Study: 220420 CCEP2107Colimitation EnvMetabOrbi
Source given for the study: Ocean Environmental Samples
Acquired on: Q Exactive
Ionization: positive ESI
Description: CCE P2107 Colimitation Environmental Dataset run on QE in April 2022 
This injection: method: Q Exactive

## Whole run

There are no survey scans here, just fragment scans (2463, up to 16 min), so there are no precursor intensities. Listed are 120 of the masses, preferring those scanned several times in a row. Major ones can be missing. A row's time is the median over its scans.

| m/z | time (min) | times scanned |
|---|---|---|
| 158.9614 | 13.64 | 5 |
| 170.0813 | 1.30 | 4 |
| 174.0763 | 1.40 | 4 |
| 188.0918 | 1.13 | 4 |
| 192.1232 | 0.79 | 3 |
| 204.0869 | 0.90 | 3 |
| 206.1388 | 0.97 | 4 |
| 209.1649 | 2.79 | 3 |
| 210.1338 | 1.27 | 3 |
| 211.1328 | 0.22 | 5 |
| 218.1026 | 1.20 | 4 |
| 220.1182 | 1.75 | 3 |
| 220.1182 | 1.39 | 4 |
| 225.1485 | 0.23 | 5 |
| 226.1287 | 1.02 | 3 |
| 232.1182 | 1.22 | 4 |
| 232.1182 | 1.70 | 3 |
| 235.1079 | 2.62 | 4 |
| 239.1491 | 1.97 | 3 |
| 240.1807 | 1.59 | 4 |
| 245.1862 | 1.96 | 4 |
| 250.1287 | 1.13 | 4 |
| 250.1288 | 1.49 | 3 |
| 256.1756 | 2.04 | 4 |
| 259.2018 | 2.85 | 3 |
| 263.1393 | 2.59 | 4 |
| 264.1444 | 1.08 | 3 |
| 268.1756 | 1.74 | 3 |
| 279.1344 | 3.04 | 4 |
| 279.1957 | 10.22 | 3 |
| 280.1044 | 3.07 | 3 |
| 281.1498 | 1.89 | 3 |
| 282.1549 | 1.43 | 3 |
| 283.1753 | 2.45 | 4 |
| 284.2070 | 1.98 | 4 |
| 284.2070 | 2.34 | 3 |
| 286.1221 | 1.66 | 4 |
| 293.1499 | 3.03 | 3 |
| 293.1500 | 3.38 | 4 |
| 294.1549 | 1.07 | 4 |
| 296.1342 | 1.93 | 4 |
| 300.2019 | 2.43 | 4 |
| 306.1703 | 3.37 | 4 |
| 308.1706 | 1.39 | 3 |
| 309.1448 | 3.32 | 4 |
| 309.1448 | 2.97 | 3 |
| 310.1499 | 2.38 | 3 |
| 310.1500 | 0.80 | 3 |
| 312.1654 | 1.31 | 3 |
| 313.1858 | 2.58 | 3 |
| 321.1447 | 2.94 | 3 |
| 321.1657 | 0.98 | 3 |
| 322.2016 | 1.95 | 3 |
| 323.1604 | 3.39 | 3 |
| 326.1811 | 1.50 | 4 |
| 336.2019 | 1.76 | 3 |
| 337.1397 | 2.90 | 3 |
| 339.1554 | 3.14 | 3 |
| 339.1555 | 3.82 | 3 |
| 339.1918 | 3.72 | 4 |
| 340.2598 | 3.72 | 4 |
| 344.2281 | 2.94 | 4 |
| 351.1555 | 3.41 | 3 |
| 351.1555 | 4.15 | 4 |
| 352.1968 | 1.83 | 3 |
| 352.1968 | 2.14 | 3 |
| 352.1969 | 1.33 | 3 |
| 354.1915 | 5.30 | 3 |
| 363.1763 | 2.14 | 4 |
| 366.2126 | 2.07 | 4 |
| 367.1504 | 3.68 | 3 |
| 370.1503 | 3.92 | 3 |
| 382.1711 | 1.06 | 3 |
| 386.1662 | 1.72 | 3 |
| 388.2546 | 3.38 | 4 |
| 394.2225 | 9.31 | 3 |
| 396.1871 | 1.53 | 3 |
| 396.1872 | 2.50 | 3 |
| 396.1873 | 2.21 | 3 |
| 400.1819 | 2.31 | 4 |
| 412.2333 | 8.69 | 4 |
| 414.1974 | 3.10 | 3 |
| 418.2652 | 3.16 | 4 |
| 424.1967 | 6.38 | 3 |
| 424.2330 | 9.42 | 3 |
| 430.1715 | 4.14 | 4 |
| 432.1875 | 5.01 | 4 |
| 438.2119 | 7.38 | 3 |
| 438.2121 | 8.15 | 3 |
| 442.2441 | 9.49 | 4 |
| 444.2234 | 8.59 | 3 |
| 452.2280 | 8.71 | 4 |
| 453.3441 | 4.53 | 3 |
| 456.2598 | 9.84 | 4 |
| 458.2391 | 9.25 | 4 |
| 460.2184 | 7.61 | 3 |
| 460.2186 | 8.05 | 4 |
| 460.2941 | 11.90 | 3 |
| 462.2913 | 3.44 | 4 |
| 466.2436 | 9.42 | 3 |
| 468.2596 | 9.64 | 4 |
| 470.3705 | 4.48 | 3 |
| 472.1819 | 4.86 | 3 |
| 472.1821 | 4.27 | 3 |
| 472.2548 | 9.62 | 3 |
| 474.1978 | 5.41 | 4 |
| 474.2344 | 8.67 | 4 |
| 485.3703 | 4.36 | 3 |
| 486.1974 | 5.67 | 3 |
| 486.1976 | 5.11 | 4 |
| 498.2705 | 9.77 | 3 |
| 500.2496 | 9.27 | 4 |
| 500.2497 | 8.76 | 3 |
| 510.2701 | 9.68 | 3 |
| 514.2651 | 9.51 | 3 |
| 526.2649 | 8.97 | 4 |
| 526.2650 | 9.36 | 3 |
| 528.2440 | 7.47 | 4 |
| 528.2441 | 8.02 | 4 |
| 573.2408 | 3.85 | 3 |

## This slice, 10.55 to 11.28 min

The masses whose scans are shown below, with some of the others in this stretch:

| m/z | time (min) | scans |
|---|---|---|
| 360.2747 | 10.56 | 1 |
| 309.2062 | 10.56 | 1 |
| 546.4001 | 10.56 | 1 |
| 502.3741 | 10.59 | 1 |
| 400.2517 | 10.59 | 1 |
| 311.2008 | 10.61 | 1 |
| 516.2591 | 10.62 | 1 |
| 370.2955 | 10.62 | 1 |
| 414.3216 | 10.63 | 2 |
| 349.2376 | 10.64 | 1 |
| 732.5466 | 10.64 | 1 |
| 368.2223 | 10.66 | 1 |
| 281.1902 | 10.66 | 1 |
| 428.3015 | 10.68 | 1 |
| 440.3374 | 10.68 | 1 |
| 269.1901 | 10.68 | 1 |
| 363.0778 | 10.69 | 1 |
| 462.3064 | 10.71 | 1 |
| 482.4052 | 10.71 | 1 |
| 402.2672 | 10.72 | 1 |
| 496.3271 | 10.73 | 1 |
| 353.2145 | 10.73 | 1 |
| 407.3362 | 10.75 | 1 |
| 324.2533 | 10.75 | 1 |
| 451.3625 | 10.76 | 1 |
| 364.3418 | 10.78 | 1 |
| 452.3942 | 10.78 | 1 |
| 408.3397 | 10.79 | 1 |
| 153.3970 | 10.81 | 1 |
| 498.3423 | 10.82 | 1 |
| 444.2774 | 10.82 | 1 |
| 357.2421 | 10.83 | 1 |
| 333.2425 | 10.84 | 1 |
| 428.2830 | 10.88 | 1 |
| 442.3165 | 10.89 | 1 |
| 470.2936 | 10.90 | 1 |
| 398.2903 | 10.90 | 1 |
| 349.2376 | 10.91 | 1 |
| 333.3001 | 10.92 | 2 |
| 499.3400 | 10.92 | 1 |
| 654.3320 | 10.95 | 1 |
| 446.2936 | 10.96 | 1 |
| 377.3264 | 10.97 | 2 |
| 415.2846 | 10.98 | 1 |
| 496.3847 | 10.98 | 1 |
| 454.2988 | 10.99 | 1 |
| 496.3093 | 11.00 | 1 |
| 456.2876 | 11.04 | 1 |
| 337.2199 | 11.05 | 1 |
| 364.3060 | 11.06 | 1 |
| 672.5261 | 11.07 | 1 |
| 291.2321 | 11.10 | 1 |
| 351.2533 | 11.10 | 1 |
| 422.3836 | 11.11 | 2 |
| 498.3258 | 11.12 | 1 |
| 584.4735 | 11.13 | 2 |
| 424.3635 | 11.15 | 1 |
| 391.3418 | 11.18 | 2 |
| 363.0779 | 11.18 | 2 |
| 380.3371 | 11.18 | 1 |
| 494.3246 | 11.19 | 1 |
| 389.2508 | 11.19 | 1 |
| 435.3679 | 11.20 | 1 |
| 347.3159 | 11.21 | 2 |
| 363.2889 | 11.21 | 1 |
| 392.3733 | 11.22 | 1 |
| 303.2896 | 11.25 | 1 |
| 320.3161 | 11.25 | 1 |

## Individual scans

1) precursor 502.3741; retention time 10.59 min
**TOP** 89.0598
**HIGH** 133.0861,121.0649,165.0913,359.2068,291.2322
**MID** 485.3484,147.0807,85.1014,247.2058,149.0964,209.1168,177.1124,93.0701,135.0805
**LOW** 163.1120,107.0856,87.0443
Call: The ion is C27H52NO7+.
Fragment ions:
  485.3484 = C27H49O7+
  359.2068 = C18H31O7+
  247.2058 = C17H27O+
  209.1168 = C12H17O3+
  165.0913 = C10H13O2+
  163.1120 = C11H15O+
  149.0964 = C10H13O+
  147.0807 = C10H11O+
  135.0805 = C9H11O+
  121.0649 = C8H9O+
  107.0856 = C8H11+
  93.0701 = C7H9+
  87.0443 = C4H7O2+
  85.1014 = C6H13+

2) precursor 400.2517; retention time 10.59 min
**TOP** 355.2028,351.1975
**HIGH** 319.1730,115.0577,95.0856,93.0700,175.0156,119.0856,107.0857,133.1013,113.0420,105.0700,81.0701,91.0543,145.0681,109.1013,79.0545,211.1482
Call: Tentative composition C21H38NO4S+.
Fragment ions:
  319.1730 = C19H27O2S+
  211.1482 = C16H19+
  145.0681 = C7H13OS+
  133.1013 = C10H13+
  119.0856 = C9H11+
  115.0577 = C6H11S+
  113.0420 = C6H9S+
  109.1013 = C8H13+
  107.0857 = C8H11+
  105.0700 = C8H9+
  95.0856 = C7H11+
  93.0700 = C7H9+
  91.0543 = C7H7+
  81.0701 = C6H9+
  79.0545 = C6H7+

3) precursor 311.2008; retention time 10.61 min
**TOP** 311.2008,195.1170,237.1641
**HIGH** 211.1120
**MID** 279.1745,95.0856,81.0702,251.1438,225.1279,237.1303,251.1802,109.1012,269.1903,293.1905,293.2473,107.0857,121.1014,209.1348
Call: The ion is C21H27O2+.
Fragment ions:
  311.2008 = C21H27O2+ precursor
  293.1905 = C21H25O+
  279.1745 = C20H23O+
  269.1903 = C19H25O+
  251.1802 = C19H23+
  251.1438 = C18H19O+
  237.1641 = C18H21+
  225.1279 = C16H17O+
  211.1120 = C15H15O+
  195.1170 = C15H15+
  121.1014 = C9H13+
  109.1012 = C8H13+
  107.0857 = C8H11+
  95.0856 = C7H11+
  81.0702 = C6H9+

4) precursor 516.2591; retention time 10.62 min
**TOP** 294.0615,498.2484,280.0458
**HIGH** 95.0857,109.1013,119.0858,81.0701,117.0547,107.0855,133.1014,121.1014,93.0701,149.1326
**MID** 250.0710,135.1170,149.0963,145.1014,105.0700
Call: The ion is C28H38NO8+.
Fragment ions:
  498.2484 = C28H36NO7+
  294.0615 = C13H12NO7+
  280.0458 = C12H10NO7+
  250.0710 = C12H12NO5+
  149.1326 = C11H17+
  149.0963 = C10H13O+
  145.1014 = C11H13+
  135.1170 = C10H15+
  133.1014 = C10H13+
  121.1014 = C9H13+
  119.0858 = C9H11+
  117.0547 = C5H9O3+
  109.1013 = C8H13+
  107.0855 = C8H11+
  105.0700 = C8H9+
  95.0857 = C7H11+
  93.0701 = C7H9+
  81.0701 = C6H9+

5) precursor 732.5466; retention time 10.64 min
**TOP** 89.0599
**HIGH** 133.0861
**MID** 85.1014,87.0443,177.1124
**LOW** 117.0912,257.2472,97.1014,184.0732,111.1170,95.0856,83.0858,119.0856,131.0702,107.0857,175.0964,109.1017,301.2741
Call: [M+NH4]+ of C36H74O13; a weak lead is CCCCCCCCCCCCOCCOCCOCCOCCOCCOCCOCCOCCOCCOCCOCCOCCO or something close to it.
Fragment ions:
  257.2472 = C16H33O2+
  177.1124 = C8H17O4+
  133.0861 = C6H13O3+
  117.0912 = C6H13O2+
  97.1014 = C7H13+
  89.0599 = C4H9O2+
  87.0443 = C4H7O2+
  85.1014 = C6H13+

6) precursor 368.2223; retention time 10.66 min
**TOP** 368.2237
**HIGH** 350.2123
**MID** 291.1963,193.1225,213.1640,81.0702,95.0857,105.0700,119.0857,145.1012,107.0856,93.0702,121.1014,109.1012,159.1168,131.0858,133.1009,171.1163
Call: Tentative composition C23H30NO3+.
Fragment ions:
  368.2237 = C23H30NO3+ precursor
  350.2123 = C23H28NO2+
  291.1963 = C18H27O3+
  213.1640 = C16H21+
  193.1225 = C12H17O2+
  171.1163 = C13H15+
  159.1168 = C12H15+
  145.1012 = C11H13+
  133.1009 = C10H13+
  131.0858 = C10H11+
  121.1014 = C9H13+
  119.0857 = C9H11+
  109.1012 = C8H13+
  107.0856 = C8H11+
  105.0700 = C8H9+
  95.0857 = C7H11+
  93.0702 = C7H9+
  81.0702 = C6H9+

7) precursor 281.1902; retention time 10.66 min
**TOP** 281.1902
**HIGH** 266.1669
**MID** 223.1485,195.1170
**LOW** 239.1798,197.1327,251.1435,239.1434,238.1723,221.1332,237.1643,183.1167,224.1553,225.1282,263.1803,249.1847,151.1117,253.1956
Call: The ion is C20H25O+.
Fragment ions:
  281.1902 = C20H25O+ precursor
  266.1669 = C19H22O+•
  263.1803 = C20H23+
  253.1956 = C19H25+
  251.1435 = C18H19O+
  239.1798 = C18H23+
  239.1434 = C17H19O+
  238.1723 = C18H22+•
  237.1643 = C18H21+
  225.1282 = C16H17O+
  223.1485 = C17H19+
  221.1332 = C17H17+
  197.1327 = C15H17+
  195.1170 = C15H15+
  183.1167 = C14H15+
  151.1117 = C10H15O+

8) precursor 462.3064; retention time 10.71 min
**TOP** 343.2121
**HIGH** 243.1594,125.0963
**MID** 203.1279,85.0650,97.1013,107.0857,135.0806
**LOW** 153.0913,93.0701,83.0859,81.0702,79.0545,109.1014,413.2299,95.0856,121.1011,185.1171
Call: Ion C23H44NO8+, likely [M+NH4]+ of C23H40O8; structure open.
Fragment ions:
  343.2121 = C18H31O6+
  243.1594 = C13H23O4+
  203.1279 = C10H19O4+
  153.0913 = C9H13O2+
  135.0806 = C9H11O+
  125.0963 = C8H13O+
  109.1014 = C8H13+
  107.0857 = C8H11+
  97.1013 = C7H13+
  93.0701 = C7H9+
  85.0650 = C5H9O+
  83.0859 = C6H11+
  81.0702 = C6H9+
  79.0545 = C6H7+

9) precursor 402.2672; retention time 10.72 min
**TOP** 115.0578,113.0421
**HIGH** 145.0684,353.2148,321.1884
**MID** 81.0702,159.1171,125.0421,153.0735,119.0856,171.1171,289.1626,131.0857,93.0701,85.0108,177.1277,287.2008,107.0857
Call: Ion C21H40NO4S+, likely [M+NH4]+ of C21H36O4S; structure open.
Fragment ions:
  353.2148 = C20H33O3S+
  321.1884 = C19H29O2S+
  289.1626 = C18H25OS+
  287.2008 = C19H27O2+
  177.1277 = C12H17O+
  171.1171 = C13H15+
  159.1171 = C12H15+
  153.0735 = C9H13S+
  145.0684 = C7H13OS+
  131.0857 = C10H11+
  125.0421 = C7H9S+
  119.0856 = C9H11+
  115.0578 = C6H11S+
  113.0421 = C6H9S+
  107.0857 = C8H11+
  93.0701 = C7H9+
  85.0108 = C4H5S+
  81.0702 = C6H9+

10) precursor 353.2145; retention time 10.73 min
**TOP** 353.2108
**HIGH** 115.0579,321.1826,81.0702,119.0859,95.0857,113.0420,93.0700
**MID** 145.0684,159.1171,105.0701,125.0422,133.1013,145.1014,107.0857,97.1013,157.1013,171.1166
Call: Low-mass fragments fit 159.1171 C12H15+, 145.1014 C11H13+, 133.1013 C10H13+, 119.0859 C9H11+, 107.0857 C8H11+, 105.0701 C8H9+, 97.1013 C7H13+, 95.0857 C7H11+, 93.0700 C7H9+, 81.0702 C6H9+.

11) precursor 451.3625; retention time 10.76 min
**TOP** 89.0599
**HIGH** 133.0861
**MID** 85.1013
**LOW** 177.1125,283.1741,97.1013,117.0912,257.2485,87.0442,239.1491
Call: The ion is C24H51O7+.
Fragment ions:
  85.1013 = C6H13+

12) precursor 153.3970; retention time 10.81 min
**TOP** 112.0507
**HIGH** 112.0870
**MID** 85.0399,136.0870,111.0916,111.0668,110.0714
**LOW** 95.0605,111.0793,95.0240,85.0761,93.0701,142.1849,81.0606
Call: Unknown.

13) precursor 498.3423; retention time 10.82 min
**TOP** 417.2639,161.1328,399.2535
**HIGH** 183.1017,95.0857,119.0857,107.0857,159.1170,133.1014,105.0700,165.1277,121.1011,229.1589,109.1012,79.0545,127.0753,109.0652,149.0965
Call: Ion C27H48NO7+, likely [M+NH4]+ of C27H44O7; structure open.
Fragment ions:
  417.2639 = C25H37O5+
  399.2535 = C25H35O4+
  229.1589 = C16H21O+
  183.1017 = C10H15O3+
  165.1277 = C11H17O+
  161.1328 = C12H17+
  159.1170 = C12H15+
  149.0965 = C10H13O+
  133.1014 = C10H13+
  127.0753 = C7H11O2+
  121.1011 = C9H13+
  119.0857 = C9H11+
  109.1012 = C8H13+
  109.0652 = C7H9O+
  107.0857 = C8H11+
  105.0700 = C8H9+
  95.0857 = C7H11+
  79.0545 = C6H7+

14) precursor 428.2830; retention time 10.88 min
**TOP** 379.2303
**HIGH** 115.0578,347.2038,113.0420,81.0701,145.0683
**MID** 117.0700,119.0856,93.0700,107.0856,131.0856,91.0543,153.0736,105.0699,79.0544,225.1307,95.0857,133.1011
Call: Ion C23H42NO4S+, likely [M+NH4]+ of C23H38O4S; structure open.
Fragment ions:
  379.2303 = C22H35O3S+
  347.2038 = C21H31O2S+
  225.1307 = C13H21OS+
  153.0736 = C9H13S+
  145.0683 = C7H13OS+
  133.1011 = C10H13+
  131.0856 = C10H11+
  119.0856 = C9H11+
  117.0700 = C9H9+
  115.0578 = C6H11S+
  113.0420 = C6H9S+
  107.0856 = C8H11+
  105.0699 = C8H9+
  95.0857 = C7H11+
  93.0700 = C7H9+
  91.0543 = C7H7+
  81.0701 = C6H9+
  79.0544 = C6H7+

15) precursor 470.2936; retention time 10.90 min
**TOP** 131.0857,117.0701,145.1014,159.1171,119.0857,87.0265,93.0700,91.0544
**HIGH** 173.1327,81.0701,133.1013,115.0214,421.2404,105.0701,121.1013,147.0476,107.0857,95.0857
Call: Tentative composition C25H44NO5S+.
Fragment ions:
  421.2404 = C24H37O4S+
  173.1327 = C13H17+
  159.1171 = C12H15+
  147.0476 = C6H11O2S+
  145.1014 = C11H13+
  133.1013 = C10H13+
  131.0857 = C10H11+
  121.1013 = C9H13+
  119.0857 = C9H11+
  117.0701 = C9H9+
  115.0214 = C5H7OS+
  107.0857 = C8H11+
  105.0701 = C8H9+
  95.0857 = C7H11+
  93.0700 = C7H9+
  91.0544 = C7H7+
  87.0265 = C4H7S+
  81.0701 = C6H9+

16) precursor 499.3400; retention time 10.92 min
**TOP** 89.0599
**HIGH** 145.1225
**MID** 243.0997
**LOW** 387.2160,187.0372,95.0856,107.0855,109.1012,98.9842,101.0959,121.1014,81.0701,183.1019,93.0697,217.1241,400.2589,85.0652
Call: Ion C24H52O8P+, likely [M+H]+ of C24H51O8P; structure open.
Fragment ions:
  243.0997 = C8H20O6P+
  145.1225 = C8H17O2+
  89.0599 = C4H9O2+

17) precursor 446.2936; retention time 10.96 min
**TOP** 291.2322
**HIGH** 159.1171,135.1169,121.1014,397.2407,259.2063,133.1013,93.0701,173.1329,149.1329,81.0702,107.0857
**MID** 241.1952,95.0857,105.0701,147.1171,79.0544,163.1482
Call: The ion is C23H44NO5S+. This ion alone may not settle the call.
Fragment ions:
  397.2407 = C22H37O4S+
  291.2322 = C19H31O2+
  241.1952 = C18H25+
  173.1329 = C13H17+
  163.1482 = C12H19+
  159.1171 = C12H15+
  149.1329 = C11H17+
  147.1171 = C11H15+
  135.1169 = C10H15+
  133.1013 = C10H13+
  121.1014 = C9H13+
  107.0857 = C8H11+
  105.0701 = C8H9+
  95.0857 = C7H11+
  93.0701 = C7H9+
  81.0702 = C6H9+
  79.0544 = C6H7+

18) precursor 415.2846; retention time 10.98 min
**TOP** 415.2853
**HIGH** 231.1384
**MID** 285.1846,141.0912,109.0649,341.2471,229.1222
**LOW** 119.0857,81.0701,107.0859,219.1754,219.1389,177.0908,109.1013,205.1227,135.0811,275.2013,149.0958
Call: The ion is C26H39O4+.
Fragment ions:
  415.2853 = C26H39O4+ precursor
  341.2471 = C23H33O2+
  285.1846 = C19H25O2+
  275.2013 = C18H27O2+
  231.1384 = C15H19O2+
  229.1222 = C15H17O2+
  219.1754 = C15H23O+
  219.1389 = C14H19O2+
  205.1227 = C13H17O2+
  177.0908 = C11H13O2+
  149.0958 = C10H13O+
  141.0912 = C8H13O2+
  135.0811 = C9H11O+
  119.0857 = C9H11+
  109.1013 = C8H13+
  109.0649 = C7H9O+
  107.0859 = C8H11+
  81.0701 = C6H9+

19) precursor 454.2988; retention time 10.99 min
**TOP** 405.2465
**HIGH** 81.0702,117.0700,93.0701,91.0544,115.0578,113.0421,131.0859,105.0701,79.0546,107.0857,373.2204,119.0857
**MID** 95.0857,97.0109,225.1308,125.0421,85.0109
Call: Tentative composition C25H44NO4S+.
Fragment ions:
  405.2465 = C24H37O3S+
  373.2204 = C23H33O2S+
  225.1308 = C13H21OS+
  131.0859 = C10H11+
  125.0421 = C7H9S+
  119.0857 = C9H11+
  117.0700 = C9H9+
  115.0578 = C6H11S+
  113.0421 = C6H9S+
  107.0857 = C8H11+
  105.0701 = C8H9+
  97.0109 = C5H5S+
  95.0857 = C7H11+
  93.0701 = C7H9+
  91.0544 = C7H7+
  85.0109 = C4H5S+
  81.0702 = C6H9+
  79.0546 = C6H7+

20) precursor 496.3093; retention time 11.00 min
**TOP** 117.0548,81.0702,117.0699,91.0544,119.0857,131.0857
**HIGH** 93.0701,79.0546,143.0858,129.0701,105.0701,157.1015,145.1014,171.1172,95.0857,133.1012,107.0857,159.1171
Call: Tentative composition C27H46NO5S+.
Fragment ions:
  171.1172 = C13H15+
  159.1171 = C12H15+
  157.1015 = C12H13+
  145.1014 = C11H13+
  143.0858 = C11H11+
  133.1012 = C10H13+
  131.0857 = C10H11+
  129.0701 = C10H9+
  119.0857 = C9H11+
  117.0699 = C9H9+
  117.0548 = C5H9O3+
  107.0857 = C8H11+
  105.0701 = C8H9+
  95.0857 = C7H11+
  93.0701 = C7H9+
  91.0544 = C7H7+
  81.0702 = C6H9+
  79.0546 = C6H7+

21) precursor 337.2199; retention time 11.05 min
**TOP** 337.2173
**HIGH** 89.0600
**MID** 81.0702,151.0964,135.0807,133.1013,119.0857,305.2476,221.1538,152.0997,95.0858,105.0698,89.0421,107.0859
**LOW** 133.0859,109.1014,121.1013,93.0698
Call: Low-mass fragments fit 135.0807 C9H11O+, 133.1013 C10H13+, 133.0859 C6H13O3+, 121.1013 C9H13+, 119.0857 C9H11+, 109.1014 C8H13+, 107.0859 C8H11+, 105.0698 C8H9+, 95.0858 C7H11+, 93.0698 C7H9+, 89.0600 C4H9O2+, 81.0702 C6H9+. Possible markers: 133.0859 (polyethylene glycol unit), 89.0600 (polyethylene glycol unit).

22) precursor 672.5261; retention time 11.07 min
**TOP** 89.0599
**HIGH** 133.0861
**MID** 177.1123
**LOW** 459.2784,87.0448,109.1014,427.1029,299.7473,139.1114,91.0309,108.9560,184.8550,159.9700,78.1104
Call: Ion C34H74NO11+, likely [M+NH4]+ of C34H70O11; structure open.
Ranked candidates for C34H70O11 [M+NH4]+:
  CCCCCCCCCCCCCCOCCOCCOCCOCCOCCOCCOCCOCCOCCOCCO (0.28)
  CCCCCCCCCCCCC(C)OCCOCCOCCOCCOCCOCCOCCOCCOCCOCCO (in silico) (0.05)
  something else (0.67)
Fragment ions:
  177.1123 = C8H17O4+
  133.0861 = C6H13O3+
  109.1014 = C8H13+
  89.0599 = C4H9O2+
  87.0448 = C4H7O2+

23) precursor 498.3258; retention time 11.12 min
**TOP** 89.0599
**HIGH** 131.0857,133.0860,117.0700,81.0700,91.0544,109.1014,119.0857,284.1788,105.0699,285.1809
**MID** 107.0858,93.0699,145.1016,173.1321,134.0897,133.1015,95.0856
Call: Low-mass fragments fit 145.1016 C11H13+, 133.1015 C10H13+, 133.0860 C6H13O3+, 131.0857 C10H11+, 119.0857 C9H11+, 117.0700 C9H9+, 109.1014 C8H13+, 107.0858 C8H11+, 105.0699 C8H9+, 95.0856 C7H11+, 93.0699 C7H9+, 91.0544 C7H7+, 89.0599 C4H9O2+, 81.0700 C6H9+. Possible markers: 133.0860 (polyethylene glycol unit), 91.0544 (benzyl or tropylium), 89.0599 (polyethylene glycol unit).

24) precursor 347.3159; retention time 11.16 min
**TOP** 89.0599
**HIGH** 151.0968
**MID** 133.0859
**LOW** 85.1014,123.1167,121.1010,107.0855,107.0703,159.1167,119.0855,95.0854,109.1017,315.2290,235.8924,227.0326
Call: The ion is C20H43O4+.
Fragment ions:
  151.0968 = C6H15O4+
  123.1167 = C9H15+
  121.1010 = C9H13+
  119.0855 = C9H11+
  107.0855 = C8H11+
  107.0703 = C4H11O3+
  85.1014 = C6H13+

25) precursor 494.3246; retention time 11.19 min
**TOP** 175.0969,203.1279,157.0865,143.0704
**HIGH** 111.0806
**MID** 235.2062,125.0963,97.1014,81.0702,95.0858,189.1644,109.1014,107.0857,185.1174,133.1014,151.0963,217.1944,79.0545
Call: Tentative composition C24H49NO7P+.
Fragment ions:
  235.2062 = C16H27O+
  217.1944 = C16H25+
  203.1279 = C10H19O4+
  189.1644 = C14H21+
  185.1174 = C10H17O3+
  175.0969 = C8H15O4+
  157.0865 = C8H13O3+
  151.0963 = C6H15O4+
  143.0704 = C7H11O3+
  133.1014 = C10H13+
  125.0963 = C8H13O+
  111.0806 = C7H11O+
  109.1014 = C8H13+
  107.0857 = C8H11+
  97.1014 = C7H13+
  95.0858 = C7H11+
  81.0702 = C6H9+
  79.0545 = C6H7+

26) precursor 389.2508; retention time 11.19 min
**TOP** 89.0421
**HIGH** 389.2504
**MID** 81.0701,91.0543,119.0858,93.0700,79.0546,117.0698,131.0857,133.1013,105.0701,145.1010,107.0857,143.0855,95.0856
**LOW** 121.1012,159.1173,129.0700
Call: Low-mass fragments fit 159.1173 C12H15+, 145.1010 C11H13+, 143.0855 C11H11+, 133.1013 C10H13+, 131.0857 C10H11+, 129.0700 C10H9+, 121.1012 C9H13+, 119.0858 C9H11+, 117.0698 C9H9+, 107.0857 C8H11+, 105.0701 C8H9+, 95.0856 C7H11+, 93.0700 C7H9+, 91.0543 C7H7+, 81.0701 C6H9+, 79.0546 C6H7+. Possible markers: 91.0543 (benzyl or tropylium). Formula candidates: C24H37O2S+, score 0.08.

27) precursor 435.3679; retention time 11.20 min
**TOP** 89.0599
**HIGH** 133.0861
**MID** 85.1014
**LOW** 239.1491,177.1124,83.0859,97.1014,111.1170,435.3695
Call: [M+H]+ of C24H50O6; a weak lead is CCCCCCCCCCCCCCOCCOCCOCCOCCOCCO or something close to it.
Fragment ions:
  435.3695 = C24H51O6+ precursor
  239.1491 = C10H23O6+
  85.1014 = C6H13+
  83.0859 = C6H11+

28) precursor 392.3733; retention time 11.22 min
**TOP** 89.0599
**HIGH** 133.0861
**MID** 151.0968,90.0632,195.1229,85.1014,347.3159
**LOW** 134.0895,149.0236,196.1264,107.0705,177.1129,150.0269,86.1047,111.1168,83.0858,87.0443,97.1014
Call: Ion C22H50NO4+, likely [M+NH4]+ of C22H46O4; structure open.
Ranked candidates for C22H46O4 [M+NH4]+:
  2-[2-(2-hexadecoxyethoxy)ethoxy]ethanol, CCCCCCCCCCCCCCCCOCCOCCOCCO (0.50)
  something else (0.50)
Fragment ions:
  347.3159 = C20H43O4+
  151.0968 = C6H15O4+
  107.0705 = C4H11O3+
  85.1014 = C6H13+

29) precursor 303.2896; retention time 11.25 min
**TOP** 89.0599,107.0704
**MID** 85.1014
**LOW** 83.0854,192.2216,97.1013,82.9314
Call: The ion is C18H39O3+.
Fragment ions:
  107.0704 = C4H11O3+
  85.1014 = C6H13+
  83.0854 = C6H11+

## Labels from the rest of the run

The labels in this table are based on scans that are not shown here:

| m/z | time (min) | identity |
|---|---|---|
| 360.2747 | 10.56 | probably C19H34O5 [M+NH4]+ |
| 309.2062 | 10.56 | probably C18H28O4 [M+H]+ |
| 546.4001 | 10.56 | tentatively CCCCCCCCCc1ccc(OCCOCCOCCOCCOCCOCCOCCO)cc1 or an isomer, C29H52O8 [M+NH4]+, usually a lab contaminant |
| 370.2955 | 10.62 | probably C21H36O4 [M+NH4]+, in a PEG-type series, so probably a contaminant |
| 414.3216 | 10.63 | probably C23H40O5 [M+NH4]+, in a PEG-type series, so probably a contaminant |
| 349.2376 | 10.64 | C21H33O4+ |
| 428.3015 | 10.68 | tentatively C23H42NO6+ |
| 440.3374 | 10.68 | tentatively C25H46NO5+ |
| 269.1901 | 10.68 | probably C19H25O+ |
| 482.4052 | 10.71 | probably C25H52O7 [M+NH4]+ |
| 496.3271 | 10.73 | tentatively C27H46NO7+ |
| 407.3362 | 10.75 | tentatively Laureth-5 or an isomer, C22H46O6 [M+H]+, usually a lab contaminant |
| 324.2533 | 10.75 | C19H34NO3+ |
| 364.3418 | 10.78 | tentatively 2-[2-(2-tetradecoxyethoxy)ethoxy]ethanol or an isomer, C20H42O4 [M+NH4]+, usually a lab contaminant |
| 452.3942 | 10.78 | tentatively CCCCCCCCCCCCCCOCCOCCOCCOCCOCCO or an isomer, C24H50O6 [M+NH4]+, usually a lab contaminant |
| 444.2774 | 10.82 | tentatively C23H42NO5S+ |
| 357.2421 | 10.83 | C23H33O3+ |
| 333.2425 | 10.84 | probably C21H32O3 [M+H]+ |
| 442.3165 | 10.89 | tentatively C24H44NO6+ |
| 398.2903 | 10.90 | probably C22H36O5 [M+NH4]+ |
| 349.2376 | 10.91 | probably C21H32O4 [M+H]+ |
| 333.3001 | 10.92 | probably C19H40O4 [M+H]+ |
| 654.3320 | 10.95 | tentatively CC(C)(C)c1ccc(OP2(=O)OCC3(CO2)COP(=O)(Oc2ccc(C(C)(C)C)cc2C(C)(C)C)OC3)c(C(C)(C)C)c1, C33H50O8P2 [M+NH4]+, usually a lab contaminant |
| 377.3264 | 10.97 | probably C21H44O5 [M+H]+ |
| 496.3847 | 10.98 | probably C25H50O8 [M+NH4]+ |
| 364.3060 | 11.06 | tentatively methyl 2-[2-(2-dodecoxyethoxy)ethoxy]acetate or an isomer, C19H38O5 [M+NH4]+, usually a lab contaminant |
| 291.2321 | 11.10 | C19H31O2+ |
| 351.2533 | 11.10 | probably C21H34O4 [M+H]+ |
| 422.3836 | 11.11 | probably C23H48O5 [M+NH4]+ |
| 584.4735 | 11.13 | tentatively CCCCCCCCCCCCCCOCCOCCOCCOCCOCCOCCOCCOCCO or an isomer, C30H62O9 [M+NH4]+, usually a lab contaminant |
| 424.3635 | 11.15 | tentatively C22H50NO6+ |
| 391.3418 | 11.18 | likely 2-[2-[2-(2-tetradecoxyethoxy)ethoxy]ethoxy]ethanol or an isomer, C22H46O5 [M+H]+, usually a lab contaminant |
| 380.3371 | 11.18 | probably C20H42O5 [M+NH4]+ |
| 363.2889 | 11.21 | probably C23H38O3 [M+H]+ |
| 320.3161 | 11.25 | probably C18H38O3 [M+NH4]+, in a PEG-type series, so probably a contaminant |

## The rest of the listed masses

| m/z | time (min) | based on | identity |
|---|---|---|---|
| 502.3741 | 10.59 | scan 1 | C27H52NO7+, in a PEG-type series, so probably a contaminant |
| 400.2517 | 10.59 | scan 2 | tentatively C21H38NO4S+ |
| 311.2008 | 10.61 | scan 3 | C21H27O2+ |
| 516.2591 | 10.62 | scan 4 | C28H38NO8+ |
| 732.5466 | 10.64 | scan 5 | tentatively CCCCCCCCCCCCOCCOCCOCCOCCOCCOCCOCCOCCOCCOCCOCCOCCO or an isomer, C36H74O13 [M+NH4]+, usually a lab contaminant |
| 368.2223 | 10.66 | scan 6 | tentatively C23H30NO3+ |
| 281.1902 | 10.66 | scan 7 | C20H25O+ |
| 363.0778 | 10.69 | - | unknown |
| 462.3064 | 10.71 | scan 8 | probably C23H40O8 [M+NH4]+ |
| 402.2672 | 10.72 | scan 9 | probably C21H36O4S [M+NH4]+ |
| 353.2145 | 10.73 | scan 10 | unknown |
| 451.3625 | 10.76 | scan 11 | C24H51O7+ |
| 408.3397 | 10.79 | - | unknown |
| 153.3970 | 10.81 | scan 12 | unknown |
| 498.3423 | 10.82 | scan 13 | probably C27H44O7 [M+NH4]+ |
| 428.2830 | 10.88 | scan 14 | probably C23H38O4S [M+NH4]+ |
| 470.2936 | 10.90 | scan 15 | tentatively C25H44NO5S+ |
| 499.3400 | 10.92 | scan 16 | probably C24H51O8P [M+H]+ |
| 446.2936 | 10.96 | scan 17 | probably C23H44NO5S+ |
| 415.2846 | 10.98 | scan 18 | C26H39O4+ |
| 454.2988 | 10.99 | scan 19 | tentatively C25H44NO4S+ |
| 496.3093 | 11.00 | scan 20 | tentatively C27H46NO5S+ |
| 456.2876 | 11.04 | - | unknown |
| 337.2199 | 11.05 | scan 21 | unknown |
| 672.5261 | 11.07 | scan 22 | probably C34H70O11 [M+NH4]+ |
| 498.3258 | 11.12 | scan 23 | unknown |
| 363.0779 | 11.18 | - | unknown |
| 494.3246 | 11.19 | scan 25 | tentatively C24H49NO7P+ |
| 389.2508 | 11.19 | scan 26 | unknown |
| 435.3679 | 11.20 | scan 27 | tentatively CCCCCCCCCCCCCCOCCOCCOCCOCCOCCO or an isomer, C24H50O6 [M+H]+, usually a lab contaminant |
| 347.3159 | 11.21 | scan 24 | C20H43O4+ |
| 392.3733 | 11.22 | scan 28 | probably C22H46O4 [M+NH4]+, in a PEG-type series, so probably a contaminant |
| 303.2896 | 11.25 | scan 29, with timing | probably [M+H]+ of the molecule that gives 320.3161 (C18H38O3), in a PEG-type series, so probably a contaminant |

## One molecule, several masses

- At 11.25 min, 2 masses probably come from one molecule, C18H38O3, in a PEG-type series, so probably a contaminant: 320.3161 [M+NH4]+ and 303.2896 [M+H]+.